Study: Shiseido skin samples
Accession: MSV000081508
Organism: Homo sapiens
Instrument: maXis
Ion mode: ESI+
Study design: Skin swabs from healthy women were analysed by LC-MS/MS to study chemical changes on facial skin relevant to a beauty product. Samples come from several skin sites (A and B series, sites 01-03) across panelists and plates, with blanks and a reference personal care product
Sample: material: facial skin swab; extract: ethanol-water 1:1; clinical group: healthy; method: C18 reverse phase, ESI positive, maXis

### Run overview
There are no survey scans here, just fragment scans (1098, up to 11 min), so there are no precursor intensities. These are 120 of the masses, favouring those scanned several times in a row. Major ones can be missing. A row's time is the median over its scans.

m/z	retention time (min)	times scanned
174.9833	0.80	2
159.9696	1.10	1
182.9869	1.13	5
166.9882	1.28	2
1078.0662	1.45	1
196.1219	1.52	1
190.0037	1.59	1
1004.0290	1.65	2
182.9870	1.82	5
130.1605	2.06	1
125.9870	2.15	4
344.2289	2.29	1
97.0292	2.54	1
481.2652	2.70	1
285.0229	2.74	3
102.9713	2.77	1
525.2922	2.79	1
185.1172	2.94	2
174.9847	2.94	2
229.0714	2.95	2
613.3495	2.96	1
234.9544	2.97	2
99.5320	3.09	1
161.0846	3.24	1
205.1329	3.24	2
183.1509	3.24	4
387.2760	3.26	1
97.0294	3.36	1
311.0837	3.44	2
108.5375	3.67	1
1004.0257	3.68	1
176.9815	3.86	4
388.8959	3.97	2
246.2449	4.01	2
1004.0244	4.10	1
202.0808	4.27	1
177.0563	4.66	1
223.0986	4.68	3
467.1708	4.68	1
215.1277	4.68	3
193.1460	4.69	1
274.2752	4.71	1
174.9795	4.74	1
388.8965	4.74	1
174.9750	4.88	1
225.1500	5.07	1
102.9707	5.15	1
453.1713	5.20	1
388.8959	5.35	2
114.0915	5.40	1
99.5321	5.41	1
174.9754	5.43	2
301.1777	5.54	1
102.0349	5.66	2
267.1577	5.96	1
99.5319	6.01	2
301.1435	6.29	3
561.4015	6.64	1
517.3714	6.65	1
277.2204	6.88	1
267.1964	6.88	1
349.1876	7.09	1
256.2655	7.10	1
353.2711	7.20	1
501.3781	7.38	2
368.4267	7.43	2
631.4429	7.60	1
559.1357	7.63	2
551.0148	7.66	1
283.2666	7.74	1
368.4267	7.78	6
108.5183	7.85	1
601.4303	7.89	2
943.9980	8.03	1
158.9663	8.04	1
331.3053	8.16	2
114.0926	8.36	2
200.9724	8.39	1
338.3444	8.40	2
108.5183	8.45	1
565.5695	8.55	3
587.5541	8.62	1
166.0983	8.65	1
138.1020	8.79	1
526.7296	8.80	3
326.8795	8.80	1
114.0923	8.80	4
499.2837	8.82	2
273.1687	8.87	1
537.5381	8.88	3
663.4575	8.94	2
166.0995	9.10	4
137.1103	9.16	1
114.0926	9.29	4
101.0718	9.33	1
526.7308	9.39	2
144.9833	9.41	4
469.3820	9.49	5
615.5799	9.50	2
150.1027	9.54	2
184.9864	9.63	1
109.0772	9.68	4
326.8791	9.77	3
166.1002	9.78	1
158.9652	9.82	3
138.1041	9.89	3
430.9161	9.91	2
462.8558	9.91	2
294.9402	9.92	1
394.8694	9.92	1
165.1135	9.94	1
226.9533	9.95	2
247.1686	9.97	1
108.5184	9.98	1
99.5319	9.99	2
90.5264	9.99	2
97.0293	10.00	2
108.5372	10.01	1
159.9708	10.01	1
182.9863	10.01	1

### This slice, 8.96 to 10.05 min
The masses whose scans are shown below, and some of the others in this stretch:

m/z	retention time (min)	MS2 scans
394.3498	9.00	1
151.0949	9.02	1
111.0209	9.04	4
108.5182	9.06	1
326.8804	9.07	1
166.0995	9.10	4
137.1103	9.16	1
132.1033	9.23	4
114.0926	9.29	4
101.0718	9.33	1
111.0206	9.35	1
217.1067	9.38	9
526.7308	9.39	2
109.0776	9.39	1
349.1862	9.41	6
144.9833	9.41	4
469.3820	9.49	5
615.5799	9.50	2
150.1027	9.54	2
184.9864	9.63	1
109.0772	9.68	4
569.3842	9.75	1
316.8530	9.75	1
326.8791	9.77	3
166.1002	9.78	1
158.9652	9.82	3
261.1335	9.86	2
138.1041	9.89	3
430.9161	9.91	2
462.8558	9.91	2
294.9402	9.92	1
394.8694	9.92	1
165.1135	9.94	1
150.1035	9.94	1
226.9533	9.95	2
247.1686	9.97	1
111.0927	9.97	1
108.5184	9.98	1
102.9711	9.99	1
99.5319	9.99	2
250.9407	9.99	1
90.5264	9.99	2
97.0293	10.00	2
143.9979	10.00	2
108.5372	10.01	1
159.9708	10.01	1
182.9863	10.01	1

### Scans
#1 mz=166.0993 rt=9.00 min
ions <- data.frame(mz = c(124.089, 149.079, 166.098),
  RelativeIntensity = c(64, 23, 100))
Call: Ion formula probably C8H12N3O+. A better scan would help confirm this.

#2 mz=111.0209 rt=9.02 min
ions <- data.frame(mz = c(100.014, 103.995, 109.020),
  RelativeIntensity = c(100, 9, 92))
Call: Ion formula probably C2H8O3P+.

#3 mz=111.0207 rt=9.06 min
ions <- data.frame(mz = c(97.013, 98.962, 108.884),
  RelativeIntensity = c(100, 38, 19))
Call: Likely formula C2H7O3P ([M+H]+, ion C2H8O3P+).

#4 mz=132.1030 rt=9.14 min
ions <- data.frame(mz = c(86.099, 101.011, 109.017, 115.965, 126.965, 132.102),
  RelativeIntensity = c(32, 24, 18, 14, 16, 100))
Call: Ion formula probably C6H14NO2+.

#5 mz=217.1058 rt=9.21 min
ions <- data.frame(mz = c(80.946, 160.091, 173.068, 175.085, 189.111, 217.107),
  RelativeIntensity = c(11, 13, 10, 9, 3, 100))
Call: Reads as inorganic or metal-containing ion. A better scan would help confirm this.

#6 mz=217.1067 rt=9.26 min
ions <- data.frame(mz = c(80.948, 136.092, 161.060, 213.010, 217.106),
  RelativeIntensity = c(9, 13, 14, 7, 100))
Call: Reads as inorganic or metal-containing ion. A better scan would help confirm this.

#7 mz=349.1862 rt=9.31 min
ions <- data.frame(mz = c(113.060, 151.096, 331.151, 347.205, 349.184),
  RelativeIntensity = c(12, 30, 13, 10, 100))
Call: [M+H]+ of C18H22F2N4O; a weak lead is OC(CCCN1CCN(c2ncc(F)cn2)CC1)c1ccc(F)cc1 or something close to it. A better scan would help confirm this.
Assigned peaks:
  151.096 = C7H11N4+ loss of C11H12F2O
  349.184 = C18H23F2N4O+ precursor
Structure candidates for C18H22F2N4O [M+H]+, most likely first:
  OC(CCCN1CCN(c2ncc(F)cn2)CC1)c1ccc(F)cc1 (0.34)
  not listed (0.66)

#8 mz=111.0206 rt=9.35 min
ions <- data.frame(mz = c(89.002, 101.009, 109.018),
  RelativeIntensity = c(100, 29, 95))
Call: Likely formula C2H7O3P ([M+H]+, ion C2H8O3P+).

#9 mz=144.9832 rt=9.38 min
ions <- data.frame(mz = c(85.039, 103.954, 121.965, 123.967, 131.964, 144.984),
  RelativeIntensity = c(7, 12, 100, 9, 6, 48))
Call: Ion formula probably C5H2N2NaS+. A better scan would help confirm this. Much of the strong signal is not assigned to this ion.

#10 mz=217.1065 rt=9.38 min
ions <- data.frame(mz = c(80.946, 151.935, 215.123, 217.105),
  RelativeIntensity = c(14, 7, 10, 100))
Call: Reads as inorganic or metal-containing ion. A better scan would help confirm this.

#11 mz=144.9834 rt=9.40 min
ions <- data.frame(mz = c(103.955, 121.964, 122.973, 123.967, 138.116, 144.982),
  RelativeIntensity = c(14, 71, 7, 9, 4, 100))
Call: Ion formula probably C5H2N2NaS+. A better scan would help confirm this.

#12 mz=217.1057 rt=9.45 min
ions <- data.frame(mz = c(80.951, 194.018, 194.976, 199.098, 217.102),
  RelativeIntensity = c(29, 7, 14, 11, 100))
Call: Reads as inorganic or metal-containing ion. A better scan would help confirm this.

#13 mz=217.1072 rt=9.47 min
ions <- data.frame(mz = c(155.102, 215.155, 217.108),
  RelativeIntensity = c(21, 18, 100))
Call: Reads as inorganic or metal-containing ion. A better scan would help confirm this.

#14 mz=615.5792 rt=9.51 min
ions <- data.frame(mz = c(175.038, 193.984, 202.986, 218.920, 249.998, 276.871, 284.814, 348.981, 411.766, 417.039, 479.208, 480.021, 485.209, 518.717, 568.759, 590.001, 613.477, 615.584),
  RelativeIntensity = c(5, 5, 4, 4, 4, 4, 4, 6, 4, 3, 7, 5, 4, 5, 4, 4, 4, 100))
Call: Ion formula probably C38H76N2NaO2+. Another ion of the same compound would help confirm this.

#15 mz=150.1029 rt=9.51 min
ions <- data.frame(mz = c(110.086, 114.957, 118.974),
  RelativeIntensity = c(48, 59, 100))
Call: Ion formula probably C8H12N3+.

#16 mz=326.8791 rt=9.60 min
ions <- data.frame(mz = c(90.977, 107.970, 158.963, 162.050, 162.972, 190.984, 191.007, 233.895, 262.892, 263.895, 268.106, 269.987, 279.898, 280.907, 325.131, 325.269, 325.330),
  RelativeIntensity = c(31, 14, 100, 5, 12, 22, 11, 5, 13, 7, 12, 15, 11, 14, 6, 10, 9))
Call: Likely salt cluster ion: C2H6O6Cl2Na4K+. A better scan would help confirm this.

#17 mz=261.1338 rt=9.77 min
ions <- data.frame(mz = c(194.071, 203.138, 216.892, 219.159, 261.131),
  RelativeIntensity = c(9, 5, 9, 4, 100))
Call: Ion formula probably C10H22NaO6+. Another ion of the same compound would help confirm this.

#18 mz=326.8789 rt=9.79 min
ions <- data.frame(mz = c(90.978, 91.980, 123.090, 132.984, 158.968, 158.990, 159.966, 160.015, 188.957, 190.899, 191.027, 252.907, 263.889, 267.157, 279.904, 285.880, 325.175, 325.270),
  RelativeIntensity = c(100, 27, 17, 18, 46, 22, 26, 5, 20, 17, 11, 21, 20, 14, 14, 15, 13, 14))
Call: Reads as inorganic or metal-containing ion. A better scan would help confirm this.

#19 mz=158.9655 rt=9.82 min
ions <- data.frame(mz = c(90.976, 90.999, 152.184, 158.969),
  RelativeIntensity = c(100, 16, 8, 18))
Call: Reads as salt cluster ion. A better scan would help confirm this.

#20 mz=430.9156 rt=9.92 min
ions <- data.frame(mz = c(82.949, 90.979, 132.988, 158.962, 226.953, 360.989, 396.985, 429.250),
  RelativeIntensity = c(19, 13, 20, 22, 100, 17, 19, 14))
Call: Reads as salt cluster ion.

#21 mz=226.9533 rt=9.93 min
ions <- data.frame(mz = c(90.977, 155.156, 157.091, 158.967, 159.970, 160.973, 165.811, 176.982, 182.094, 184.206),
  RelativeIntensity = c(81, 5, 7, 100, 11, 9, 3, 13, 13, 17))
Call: Reads as salt cluster ion.

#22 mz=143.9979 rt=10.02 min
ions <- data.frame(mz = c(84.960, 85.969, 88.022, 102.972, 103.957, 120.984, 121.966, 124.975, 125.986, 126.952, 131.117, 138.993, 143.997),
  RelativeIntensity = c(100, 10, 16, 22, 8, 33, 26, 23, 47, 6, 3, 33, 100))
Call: Reads as inorganic or metal-containing ion.

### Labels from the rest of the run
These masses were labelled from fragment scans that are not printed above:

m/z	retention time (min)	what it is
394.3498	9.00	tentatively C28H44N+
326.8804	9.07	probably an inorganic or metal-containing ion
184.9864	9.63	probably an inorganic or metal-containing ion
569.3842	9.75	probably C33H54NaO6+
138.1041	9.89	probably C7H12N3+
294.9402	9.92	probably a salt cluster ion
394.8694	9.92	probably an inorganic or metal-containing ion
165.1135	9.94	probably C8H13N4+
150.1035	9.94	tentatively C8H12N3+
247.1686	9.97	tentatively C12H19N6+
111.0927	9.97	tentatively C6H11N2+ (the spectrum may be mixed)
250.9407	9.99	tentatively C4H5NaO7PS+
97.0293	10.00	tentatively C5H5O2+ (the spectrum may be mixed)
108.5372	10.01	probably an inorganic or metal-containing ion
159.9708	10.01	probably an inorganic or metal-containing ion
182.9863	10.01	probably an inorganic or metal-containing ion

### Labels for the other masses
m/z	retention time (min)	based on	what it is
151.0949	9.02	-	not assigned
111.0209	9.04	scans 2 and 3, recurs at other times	probably C2H7O3P [M+H]+ (perhaps background, or a peak's tail)
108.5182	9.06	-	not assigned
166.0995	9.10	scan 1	tentatively C8H12N3O+
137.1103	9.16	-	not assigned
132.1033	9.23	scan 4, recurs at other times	tentatively C6H14NO2+ (perhaps background, or a peak's tail)
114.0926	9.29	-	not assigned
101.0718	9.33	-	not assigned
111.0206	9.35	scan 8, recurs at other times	probably C2H7O3P [M+H]+ (perhaps background, or a peak's tail)
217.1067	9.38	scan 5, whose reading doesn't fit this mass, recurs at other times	not assigned (perhaps background, or a peak's tail)
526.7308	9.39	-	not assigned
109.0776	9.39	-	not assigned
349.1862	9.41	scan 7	tentatively OC(CCCN1CCN(c2ncc(F)cn2)CC1)c1ccc(F)cc1 or an isomer, C18H22F2N4O [M+H]+
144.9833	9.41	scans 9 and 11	tentatively C5H2N2NaS+ (the spectrum may be mixed)
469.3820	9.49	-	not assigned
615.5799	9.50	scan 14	tentatively C38H76N2NaO2+
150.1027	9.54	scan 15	tentatively C8H12N3+
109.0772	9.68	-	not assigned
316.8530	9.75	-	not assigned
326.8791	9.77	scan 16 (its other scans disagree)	probably a salt cluster ion
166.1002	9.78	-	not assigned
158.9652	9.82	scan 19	probably a salt cluster ion
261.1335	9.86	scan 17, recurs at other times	tentatively C10H22NaO6+ (perhaps background, or a peak's tail)
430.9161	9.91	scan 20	probably a salt cluster ion
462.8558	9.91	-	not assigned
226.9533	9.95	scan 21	probably a salt cluster ion
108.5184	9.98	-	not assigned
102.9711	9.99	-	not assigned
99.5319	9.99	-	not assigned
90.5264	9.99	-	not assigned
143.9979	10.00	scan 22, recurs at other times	probably an inorganic or metal-containing ion (perhaps background, or a peak's tail)